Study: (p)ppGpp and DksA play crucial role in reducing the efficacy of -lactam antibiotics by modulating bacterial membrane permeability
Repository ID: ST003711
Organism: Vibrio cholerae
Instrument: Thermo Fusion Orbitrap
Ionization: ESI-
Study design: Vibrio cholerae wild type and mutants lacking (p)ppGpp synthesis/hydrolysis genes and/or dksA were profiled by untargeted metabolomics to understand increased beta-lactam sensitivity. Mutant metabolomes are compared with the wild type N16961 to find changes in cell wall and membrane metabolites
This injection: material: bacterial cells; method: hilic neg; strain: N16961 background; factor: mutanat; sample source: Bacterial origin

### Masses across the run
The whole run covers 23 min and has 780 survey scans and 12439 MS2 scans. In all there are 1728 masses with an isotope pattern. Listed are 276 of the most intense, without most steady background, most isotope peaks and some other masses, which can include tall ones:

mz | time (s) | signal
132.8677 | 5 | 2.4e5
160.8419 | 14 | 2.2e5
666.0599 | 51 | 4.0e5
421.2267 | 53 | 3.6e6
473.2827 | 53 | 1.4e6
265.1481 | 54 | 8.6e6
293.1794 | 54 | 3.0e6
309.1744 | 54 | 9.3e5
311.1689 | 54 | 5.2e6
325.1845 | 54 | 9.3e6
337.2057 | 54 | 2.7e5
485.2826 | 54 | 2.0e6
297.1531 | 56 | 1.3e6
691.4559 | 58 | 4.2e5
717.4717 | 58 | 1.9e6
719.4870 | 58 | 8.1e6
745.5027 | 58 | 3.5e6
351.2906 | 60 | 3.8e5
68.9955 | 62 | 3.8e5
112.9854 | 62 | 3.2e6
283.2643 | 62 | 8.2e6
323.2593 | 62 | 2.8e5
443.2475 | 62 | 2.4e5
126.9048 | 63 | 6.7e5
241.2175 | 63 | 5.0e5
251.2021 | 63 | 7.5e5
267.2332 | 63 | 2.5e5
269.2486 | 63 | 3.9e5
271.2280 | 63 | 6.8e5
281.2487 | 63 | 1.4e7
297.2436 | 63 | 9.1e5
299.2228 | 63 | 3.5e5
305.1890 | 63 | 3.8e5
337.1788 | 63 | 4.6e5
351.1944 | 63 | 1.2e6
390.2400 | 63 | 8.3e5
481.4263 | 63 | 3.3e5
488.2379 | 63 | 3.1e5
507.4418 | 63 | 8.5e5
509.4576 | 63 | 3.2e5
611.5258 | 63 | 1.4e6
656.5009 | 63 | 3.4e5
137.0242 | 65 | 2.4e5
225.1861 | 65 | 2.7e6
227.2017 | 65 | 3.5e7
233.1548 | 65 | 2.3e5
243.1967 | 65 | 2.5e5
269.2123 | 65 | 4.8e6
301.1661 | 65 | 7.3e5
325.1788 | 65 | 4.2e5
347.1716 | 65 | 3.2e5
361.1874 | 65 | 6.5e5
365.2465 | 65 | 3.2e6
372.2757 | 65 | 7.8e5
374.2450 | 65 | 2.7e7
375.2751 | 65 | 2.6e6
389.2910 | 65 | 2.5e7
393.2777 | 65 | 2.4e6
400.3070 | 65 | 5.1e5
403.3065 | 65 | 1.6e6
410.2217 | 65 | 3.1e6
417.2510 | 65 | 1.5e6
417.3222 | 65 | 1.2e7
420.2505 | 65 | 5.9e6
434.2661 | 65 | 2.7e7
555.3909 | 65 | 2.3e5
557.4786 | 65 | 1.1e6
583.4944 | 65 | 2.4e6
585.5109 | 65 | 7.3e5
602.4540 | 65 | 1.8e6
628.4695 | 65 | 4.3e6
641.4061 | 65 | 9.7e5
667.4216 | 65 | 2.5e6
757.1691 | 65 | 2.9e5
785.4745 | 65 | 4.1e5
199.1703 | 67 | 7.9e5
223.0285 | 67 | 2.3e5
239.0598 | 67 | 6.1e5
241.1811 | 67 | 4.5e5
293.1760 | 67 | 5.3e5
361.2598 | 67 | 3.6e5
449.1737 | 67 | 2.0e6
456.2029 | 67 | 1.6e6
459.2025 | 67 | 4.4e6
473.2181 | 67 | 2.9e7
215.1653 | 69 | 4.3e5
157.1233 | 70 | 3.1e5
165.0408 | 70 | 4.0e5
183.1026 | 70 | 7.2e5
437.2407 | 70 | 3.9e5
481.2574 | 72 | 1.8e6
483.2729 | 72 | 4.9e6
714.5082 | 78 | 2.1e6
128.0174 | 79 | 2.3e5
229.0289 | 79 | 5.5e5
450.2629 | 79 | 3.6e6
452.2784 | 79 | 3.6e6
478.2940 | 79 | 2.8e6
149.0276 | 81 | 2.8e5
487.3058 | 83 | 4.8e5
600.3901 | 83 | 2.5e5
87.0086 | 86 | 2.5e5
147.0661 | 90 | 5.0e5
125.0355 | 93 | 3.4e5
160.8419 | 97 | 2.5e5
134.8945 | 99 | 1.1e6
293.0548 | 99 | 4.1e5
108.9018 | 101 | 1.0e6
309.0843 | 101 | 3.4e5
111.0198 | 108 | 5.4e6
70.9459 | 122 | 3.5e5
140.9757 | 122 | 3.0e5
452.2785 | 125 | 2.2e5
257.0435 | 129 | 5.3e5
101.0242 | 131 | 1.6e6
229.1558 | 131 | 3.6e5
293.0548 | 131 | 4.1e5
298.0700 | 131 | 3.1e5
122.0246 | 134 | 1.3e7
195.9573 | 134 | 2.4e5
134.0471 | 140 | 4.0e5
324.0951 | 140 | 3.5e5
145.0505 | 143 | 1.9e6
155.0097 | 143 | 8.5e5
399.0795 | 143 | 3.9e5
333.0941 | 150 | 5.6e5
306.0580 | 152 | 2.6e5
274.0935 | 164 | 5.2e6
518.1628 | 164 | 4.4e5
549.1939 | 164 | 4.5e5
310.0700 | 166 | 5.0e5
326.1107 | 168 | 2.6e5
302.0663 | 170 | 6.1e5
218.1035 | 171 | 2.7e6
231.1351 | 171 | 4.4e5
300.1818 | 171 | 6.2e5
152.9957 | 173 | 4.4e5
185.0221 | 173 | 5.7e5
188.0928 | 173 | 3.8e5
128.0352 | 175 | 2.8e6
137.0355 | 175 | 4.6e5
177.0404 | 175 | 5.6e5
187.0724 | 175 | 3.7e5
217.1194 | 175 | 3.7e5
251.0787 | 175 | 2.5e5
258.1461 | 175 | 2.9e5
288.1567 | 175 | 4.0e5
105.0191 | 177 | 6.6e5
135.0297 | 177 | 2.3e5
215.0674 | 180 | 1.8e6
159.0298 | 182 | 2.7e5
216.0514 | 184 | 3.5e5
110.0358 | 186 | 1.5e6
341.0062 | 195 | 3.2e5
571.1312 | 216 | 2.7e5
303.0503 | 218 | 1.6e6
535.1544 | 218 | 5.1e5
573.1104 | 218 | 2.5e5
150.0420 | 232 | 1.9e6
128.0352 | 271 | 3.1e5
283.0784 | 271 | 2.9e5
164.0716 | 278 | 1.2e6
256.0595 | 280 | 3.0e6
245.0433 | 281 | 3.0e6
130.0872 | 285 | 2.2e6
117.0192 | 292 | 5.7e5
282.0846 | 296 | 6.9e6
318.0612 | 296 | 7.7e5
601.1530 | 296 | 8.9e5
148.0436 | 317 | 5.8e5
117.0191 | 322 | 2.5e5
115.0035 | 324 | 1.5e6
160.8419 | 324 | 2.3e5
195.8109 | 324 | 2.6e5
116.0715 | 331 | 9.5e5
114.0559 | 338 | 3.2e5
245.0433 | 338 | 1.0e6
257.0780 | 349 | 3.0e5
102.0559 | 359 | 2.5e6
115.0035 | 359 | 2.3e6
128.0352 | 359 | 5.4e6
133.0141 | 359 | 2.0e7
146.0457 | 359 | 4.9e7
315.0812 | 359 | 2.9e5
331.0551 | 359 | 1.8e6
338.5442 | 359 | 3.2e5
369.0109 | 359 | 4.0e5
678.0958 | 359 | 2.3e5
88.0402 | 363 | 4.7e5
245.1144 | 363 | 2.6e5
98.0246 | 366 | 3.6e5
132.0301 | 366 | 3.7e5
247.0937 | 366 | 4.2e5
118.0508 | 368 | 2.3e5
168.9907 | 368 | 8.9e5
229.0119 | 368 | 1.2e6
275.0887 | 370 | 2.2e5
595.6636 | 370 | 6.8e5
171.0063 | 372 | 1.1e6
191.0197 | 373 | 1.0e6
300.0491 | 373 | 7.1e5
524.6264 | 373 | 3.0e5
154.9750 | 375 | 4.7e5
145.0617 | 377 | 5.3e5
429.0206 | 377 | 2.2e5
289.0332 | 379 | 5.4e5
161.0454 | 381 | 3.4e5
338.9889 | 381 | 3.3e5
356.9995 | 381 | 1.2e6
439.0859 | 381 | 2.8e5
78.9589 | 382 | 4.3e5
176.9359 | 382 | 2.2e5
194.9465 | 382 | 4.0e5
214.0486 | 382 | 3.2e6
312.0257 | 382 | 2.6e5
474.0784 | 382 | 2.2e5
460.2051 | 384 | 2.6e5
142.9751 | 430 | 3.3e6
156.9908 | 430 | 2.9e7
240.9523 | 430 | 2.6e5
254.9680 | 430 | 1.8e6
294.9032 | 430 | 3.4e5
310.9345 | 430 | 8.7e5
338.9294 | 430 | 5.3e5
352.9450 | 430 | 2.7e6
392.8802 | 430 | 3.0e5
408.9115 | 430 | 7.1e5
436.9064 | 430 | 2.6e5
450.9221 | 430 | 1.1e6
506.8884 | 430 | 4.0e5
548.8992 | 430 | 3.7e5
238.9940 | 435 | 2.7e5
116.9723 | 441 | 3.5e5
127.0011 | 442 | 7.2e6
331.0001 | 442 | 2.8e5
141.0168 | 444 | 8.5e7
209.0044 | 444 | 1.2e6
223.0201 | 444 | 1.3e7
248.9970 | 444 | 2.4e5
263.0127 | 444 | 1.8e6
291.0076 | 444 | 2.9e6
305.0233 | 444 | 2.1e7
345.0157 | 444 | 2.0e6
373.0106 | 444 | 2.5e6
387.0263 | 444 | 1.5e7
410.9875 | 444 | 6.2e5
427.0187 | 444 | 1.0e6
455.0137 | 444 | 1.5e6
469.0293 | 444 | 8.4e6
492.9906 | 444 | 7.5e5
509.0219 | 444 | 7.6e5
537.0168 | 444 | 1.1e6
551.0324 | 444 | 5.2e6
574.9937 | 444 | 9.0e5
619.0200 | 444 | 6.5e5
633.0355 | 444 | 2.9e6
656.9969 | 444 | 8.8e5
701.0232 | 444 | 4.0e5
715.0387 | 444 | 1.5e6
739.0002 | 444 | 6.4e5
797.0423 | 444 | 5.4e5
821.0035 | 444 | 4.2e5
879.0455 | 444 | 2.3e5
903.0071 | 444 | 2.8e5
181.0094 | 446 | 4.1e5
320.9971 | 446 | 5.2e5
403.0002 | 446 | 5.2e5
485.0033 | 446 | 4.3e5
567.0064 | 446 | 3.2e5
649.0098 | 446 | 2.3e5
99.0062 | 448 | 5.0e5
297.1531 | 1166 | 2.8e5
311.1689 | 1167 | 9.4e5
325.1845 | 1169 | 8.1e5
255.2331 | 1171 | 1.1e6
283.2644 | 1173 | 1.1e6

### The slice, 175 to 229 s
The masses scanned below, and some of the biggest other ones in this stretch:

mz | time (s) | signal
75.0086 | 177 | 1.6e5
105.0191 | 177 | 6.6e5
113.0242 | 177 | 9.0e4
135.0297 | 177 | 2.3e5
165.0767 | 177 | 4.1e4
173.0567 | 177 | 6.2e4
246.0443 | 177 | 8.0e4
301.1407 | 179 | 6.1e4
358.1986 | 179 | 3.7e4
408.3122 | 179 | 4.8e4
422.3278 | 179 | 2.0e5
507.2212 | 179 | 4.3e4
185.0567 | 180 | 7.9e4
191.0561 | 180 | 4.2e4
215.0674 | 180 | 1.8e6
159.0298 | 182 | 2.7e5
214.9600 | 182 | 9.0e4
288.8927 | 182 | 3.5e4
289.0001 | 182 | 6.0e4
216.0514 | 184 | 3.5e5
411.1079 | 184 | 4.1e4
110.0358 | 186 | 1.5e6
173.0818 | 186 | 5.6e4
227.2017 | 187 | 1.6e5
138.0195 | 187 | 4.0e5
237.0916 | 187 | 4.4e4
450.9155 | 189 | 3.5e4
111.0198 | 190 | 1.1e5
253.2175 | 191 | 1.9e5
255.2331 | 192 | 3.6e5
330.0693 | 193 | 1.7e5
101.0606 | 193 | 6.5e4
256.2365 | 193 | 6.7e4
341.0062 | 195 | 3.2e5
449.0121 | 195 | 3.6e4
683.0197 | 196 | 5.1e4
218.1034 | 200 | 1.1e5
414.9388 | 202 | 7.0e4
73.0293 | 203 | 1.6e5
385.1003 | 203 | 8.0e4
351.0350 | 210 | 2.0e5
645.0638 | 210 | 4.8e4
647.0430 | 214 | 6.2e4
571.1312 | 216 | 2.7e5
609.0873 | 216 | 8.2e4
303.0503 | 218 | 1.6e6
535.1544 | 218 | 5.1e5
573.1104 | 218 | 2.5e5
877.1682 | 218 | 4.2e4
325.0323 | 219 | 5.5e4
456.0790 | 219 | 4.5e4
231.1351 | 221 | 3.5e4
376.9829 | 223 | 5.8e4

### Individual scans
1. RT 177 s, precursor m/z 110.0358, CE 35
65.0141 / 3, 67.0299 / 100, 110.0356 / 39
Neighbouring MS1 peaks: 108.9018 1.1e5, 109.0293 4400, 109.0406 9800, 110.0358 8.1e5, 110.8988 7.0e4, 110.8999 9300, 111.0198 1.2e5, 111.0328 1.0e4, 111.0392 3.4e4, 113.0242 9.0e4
Likely formula C4H5N3O ([M-H]-, ion C4H4N3O-). Estimated probability 0.80.
Assigned peaks: 67.0299 = C3H3N2- (HNCO lost) | 110.0356 = C4H4N3O- (precursor)

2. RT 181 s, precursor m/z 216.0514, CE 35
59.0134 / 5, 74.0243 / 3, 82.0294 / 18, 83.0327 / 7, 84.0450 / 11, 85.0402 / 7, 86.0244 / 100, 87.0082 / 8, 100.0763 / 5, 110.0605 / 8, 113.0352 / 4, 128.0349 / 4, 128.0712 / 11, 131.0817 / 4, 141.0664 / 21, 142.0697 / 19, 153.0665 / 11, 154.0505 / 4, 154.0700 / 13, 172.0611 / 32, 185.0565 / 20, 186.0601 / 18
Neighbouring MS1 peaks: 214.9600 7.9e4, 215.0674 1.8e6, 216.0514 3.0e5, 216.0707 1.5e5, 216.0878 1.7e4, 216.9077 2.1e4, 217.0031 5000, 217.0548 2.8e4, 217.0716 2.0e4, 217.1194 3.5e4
Likely formula C8H11NO6 ([M-H]-, ion C8H10NO6-). Estimated probability 0.99. Class: Carboxylic acids and derivatives.
Chance of each structure for C8H11NO6 [M-H]-: 2-(2-oxopropanoylamino)pentanedioic acid, CC(=O)C(=O)NC(CCC(=O)O)C(=O)O: 14% | O=C(O)CCCNC(=O)C(=O)CC(=O)O (in silico): 4% | none of these: 82%
Assigned peaks: 59.0134 = C2H3O2- | 82.0294 = C4H4NO- | 84.0450 = C4H6NO- | 86.0244 = C3H4NO2- | 87.0082 = C3H3O3- | 100.0763 = C5H10NO- | 110.0605 = C6H8NO- | 128.0349 = C5H6NO3- (C3H4O3 lost) | 128.0712 = C6H10NO2- (C2O4 lost) | 154.0505 = C7H8NO3- (CH2O3 lost) | 172.0611 = C7H10NO4- (CO2 lost)

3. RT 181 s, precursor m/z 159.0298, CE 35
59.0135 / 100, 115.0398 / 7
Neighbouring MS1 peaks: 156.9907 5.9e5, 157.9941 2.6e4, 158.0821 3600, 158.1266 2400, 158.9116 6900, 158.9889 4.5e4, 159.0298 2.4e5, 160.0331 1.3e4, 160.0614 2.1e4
Ion formula C6H7O5-; adduct and structure open. Estimated probability 1.00.
Assigned peaks: 59.0135 = C2H3O2- | 115.0398 = C5H7O3- (CO2 lost)

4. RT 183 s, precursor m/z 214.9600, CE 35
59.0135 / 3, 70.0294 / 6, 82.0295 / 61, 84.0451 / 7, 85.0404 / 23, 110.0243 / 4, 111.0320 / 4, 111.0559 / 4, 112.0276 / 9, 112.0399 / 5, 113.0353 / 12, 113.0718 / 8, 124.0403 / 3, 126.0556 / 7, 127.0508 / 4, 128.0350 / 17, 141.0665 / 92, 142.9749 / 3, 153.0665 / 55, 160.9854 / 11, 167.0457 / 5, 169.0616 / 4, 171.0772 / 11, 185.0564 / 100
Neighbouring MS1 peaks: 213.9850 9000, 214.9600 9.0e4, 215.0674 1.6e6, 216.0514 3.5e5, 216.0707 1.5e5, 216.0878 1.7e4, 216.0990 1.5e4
Not annotated. The spectrum may be mixed.

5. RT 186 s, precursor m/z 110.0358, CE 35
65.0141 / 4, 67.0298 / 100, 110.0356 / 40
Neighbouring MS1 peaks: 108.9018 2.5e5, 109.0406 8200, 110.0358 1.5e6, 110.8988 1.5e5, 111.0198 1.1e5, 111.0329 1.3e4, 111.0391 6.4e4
Likely formula C4H5N3O ([M-H]-, ion C4H4N3O-). Estimated probability 0.96.
Chance of each structure for C4H5N3O [M-H]-: Cytosine, N=c1ccnc(O)[nH]1: 15% | Isocytosine, Nc1nc(=O)cc[nH]1: 8% | none of these: 77%
Assigned peaks: 67.0298 = C3H3N2- (HNCO lost) | 110.0356 = C4H4N3O- (precursor)

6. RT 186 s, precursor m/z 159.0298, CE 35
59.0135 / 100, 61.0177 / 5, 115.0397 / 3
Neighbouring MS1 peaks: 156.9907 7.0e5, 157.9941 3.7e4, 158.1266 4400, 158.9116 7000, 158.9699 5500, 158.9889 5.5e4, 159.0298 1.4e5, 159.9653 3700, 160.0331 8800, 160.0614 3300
Ion formula C6H7O5-; adduct and structure open. Estimated probability 1.00.
Assigned peaks: 59.0135 = C2H3O2-

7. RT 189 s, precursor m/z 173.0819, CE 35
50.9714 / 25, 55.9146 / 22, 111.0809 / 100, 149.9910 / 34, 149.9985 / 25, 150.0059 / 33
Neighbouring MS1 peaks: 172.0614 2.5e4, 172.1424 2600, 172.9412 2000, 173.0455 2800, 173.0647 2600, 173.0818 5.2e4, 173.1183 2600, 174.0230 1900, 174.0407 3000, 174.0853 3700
[M-H]- of C8H14O4; best candidate, uncertain: Suberic acid, O=C(O)CCCCCCC(=O)O. Much of the strong signal is not assigned to this ion.

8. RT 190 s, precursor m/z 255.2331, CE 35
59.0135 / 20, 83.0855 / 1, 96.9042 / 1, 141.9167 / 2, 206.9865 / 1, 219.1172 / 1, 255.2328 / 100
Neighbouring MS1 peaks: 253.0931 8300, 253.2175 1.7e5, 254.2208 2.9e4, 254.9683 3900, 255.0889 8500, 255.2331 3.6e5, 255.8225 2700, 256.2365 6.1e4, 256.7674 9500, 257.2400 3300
Ion formula C16H31O2-; adduct and structure open. Estimated probability 0.90.
Chance of each structure for C16H32O2 [M-H]-: tetradecan-2-yl acetate, CCCCCCCCCCCCC(C)OC(C)=O: 8% | Tetradecyl acetate, CCCCCCCCCCCCCCOC(C)=O: 5% | tetradecan-6-yl acetate, CCCCCCCCC(CCCCC)OC(C)=O: 5% | tetradecan-7-yl acetate, CCCCCCCC(CCCCCC)OC(C)=O: 4% | none of these: 78%
Assigned peaks: 59.0135 = C2H3O2- | 83.0855 = C6H11- | 255.2328 = C16H31O2- (precursor)

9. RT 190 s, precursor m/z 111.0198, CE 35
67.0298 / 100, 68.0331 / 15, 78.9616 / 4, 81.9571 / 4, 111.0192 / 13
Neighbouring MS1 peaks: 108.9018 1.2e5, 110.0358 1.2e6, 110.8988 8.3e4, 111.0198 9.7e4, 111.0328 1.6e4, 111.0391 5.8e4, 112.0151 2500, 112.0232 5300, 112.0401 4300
Best ion formula, uncertain: C4H3N2O2-. Estimated probability 0.68. The spectrum may be mixed.
Assigned peaks: 67.0298 = C3H3N2- (CO2 lost) | 111.0192 = C4H3N2O2- (precursor)

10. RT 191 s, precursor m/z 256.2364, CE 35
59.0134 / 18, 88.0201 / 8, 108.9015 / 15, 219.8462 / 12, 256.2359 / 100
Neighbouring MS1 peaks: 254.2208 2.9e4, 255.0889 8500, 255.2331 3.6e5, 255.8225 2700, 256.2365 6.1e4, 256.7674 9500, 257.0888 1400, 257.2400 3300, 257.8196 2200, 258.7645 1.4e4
Ion formula C16H31O2-; adduct and structure open. The selected precursor is its M+1 isotope peak.

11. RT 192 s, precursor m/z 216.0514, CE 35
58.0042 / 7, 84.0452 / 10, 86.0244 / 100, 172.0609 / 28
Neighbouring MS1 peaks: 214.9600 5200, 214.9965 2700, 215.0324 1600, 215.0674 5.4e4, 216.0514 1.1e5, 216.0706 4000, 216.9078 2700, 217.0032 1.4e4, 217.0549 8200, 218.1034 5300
Ion formula C8H10NO6-; adduct and structure open. Estimated probability 0.92.
Chance of each structure for C8H11NO6 [M-H]-: 2-(2-oxopropanoylamino)pentanedioic acid, CC(=O)C(=O)NC(CCC(=O)O)C(=O)O: 9% | 4-aminocyclopentane-1,2,4-tricarboxylic acid, NC1(C(=O)O)CC(C(=O)O)C(C(=O)O)C1: 5% | 1-(carboxymethyl)pyrrolidine-2,5-dicarboxylic acid, O=C(O)CN1C(C(=O)O)CCC1C(=O)O: 3% | none of these: 83%
Assigned peaks: 84.0452 = C4H6NO- | 86.0244 = C3H4NO2- | 172.0609 = C7H10NO4- (CO2 lost)

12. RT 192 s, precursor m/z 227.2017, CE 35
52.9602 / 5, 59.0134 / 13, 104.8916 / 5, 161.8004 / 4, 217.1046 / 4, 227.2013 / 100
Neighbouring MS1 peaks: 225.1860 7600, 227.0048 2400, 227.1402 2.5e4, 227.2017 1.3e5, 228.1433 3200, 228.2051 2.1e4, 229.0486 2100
Likely formula C14H28O2 ([M-H]-, ion C14H27O2-).

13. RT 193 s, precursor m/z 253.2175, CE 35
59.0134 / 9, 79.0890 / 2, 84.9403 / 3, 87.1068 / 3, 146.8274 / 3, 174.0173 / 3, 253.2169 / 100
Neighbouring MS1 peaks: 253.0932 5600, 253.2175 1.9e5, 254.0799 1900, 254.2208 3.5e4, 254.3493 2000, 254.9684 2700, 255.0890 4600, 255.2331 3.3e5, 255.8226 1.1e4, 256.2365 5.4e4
Best ion formula, uncertain: C16H29O2-.

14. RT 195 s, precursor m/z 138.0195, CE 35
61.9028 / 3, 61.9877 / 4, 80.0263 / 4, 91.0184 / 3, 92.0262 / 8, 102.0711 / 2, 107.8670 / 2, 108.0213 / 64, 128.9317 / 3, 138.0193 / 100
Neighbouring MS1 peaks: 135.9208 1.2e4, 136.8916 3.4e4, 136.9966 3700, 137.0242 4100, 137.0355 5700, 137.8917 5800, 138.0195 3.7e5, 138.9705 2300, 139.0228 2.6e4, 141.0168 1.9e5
Likely formula C6H5NO3 ([M-H]-, ion C6H4NO3-).

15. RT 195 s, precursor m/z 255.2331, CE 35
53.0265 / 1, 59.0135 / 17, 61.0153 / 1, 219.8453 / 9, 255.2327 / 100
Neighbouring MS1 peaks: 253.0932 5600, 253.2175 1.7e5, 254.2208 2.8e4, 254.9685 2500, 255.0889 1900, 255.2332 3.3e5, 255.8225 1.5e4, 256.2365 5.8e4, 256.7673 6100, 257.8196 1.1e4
Ion formula C16H31O2-; adduct and structure open. Estimated probability 0.93.
Assigned peaks: 59.0135 = C2H3O2- | 255.2327 = C16H31O2- (precursor)

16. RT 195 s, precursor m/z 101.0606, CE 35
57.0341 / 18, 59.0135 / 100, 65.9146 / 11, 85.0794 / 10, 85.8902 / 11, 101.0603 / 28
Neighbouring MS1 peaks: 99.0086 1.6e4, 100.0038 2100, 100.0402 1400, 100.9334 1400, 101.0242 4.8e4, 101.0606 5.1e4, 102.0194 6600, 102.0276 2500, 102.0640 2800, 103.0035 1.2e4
Likely formula C5H10O2 ([M-H]-, ion C5H9O2-). Estimated probability 0.71.
Assigned peaks: 57.0341 = C3H5O- (C2H4O lost) | 59.0135 = C2H3O2- (C3H6 lost) | 101.0603 = C5H9O2- (precursor)

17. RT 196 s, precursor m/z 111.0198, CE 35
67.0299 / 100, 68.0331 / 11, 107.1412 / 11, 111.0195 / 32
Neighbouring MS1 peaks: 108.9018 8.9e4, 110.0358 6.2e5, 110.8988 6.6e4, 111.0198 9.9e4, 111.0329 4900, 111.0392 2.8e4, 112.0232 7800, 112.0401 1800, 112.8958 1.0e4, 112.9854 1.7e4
Best ion formula, uncertain: C4H3N2O2-. This scan alone may not settle the call. Estimated probability 0.89. The spectrum may be mixed.
Assigned peaks: 67.0299 = C3H3N2- (CO2 lost) | 111.0195 = C4H3N2O2- (precursor)

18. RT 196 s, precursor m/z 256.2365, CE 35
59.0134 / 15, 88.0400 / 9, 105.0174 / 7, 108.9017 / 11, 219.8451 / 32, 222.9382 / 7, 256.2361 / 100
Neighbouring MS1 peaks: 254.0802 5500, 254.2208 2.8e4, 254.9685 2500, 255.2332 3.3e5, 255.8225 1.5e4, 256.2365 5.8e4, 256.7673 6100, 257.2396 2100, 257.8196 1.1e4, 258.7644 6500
Ion formula C16H31O2-; adduct and structure open. The selected precursor is its M+1 isotope peak.

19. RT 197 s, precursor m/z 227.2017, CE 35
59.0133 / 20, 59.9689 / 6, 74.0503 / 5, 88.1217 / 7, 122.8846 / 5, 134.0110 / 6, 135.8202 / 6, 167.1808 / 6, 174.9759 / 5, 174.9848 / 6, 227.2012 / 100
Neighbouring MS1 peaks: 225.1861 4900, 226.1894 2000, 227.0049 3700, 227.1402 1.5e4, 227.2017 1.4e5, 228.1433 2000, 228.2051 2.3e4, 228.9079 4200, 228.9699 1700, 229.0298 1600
Ion formula C14H27O2-; adduct and structure open.

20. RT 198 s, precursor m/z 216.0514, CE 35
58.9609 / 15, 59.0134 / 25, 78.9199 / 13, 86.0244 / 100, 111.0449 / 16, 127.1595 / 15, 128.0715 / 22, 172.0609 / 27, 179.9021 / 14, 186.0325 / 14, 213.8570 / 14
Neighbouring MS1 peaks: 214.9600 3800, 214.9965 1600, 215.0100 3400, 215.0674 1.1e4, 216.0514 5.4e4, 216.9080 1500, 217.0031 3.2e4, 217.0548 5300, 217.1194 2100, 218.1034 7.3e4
Ion formula C8H10NO6-; adduct and structure open. Estimated probability 0.95.
Assigned peaks: 59.0134 = C2H3O2- | 86.0244 = C3H4NO2- | 111.0449 = C6H7O2- | 128.0715 = C6H10NO2- (C2O4 lost) | 172.0609 = C7H10NO4- (CO2 lost)

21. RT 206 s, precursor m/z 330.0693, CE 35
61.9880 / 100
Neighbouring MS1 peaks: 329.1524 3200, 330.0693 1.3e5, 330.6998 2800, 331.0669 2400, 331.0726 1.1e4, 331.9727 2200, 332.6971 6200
No annotation.

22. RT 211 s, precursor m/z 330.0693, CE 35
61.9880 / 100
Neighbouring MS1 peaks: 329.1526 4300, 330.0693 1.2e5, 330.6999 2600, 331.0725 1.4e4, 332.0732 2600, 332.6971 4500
The ion is best explained as C10H12N5O8-.

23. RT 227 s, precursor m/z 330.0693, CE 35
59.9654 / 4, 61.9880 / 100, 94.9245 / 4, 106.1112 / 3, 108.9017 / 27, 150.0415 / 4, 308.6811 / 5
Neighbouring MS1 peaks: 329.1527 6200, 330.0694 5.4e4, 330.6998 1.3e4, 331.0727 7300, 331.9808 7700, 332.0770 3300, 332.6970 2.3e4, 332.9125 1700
No confident match or formula.

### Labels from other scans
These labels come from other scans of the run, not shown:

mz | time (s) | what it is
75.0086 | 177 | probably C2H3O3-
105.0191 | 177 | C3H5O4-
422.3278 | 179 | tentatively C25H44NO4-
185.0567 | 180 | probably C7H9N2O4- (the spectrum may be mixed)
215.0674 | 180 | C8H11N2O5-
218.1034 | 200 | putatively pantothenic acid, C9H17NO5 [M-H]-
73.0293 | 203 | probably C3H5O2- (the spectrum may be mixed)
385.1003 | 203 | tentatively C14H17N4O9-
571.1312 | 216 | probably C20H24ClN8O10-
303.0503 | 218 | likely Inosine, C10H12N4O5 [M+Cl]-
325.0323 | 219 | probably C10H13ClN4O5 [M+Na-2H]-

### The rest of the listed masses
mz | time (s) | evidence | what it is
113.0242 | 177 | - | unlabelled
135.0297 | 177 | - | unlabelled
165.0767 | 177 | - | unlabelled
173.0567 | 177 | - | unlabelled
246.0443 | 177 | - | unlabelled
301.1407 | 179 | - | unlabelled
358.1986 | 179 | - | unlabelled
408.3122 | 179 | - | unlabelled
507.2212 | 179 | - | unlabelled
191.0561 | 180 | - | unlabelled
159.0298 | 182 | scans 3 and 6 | C6H7O5-
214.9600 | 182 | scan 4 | unlabelled
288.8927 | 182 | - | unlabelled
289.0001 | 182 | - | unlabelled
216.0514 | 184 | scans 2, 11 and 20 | probably C8H11NO6 [M-H]-
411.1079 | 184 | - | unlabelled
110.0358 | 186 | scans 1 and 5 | probably C4H5N3O [M-H]-
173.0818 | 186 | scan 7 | tentatively Suberic acid, C8H14O4 [M-H]- (the spectrum may be mixed)
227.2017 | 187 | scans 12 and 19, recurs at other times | probably C14H28O2 [M-H]- (perhaps background, or a peak's tail)
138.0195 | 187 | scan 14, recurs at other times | probably C6H5NO3 [M-H]- (perhaps background, or a peak's tail)
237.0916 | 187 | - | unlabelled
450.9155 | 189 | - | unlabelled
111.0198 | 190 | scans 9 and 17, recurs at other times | tentatively C4H3N2O2- (the spectrum may be mixed) (perhaps background, or a peak's tail)
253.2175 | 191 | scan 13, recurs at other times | tentatively C16H29O2- (perhaps background, or a peak's tail)
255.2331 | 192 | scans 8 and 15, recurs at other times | C16H31O2- (perhaps background, or a peak's tail)
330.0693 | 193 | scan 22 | C10H12N5O8-
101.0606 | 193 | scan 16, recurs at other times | probably C5H10O2 [M-H]- (perhaps background, or a peak's tail)
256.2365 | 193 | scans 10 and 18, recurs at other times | perhaps an isotope peak of C16H31O2- (perhaps background, or a peak's tail)
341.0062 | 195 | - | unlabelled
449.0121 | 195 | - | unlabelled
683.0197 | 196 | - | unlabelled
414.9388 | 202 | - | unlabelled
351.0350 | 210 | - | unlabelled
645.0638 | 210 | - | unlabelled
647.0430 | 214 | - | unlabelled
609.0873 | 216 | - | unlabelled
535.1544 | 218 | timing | probably [2M-H]- of the molecule that gives 303.0503 (likely Inosine)
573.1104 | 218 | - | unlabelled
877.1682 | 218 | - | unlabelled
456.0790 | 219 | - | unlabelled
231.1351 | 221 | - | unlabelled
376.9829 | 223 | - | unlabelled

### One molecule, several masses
- At 218 s, 2 masses probably come from one molecule, likely Inosine (C10H12N4O5): 303.0503 [M+Cl]- and 535.1544 [2M-H]-.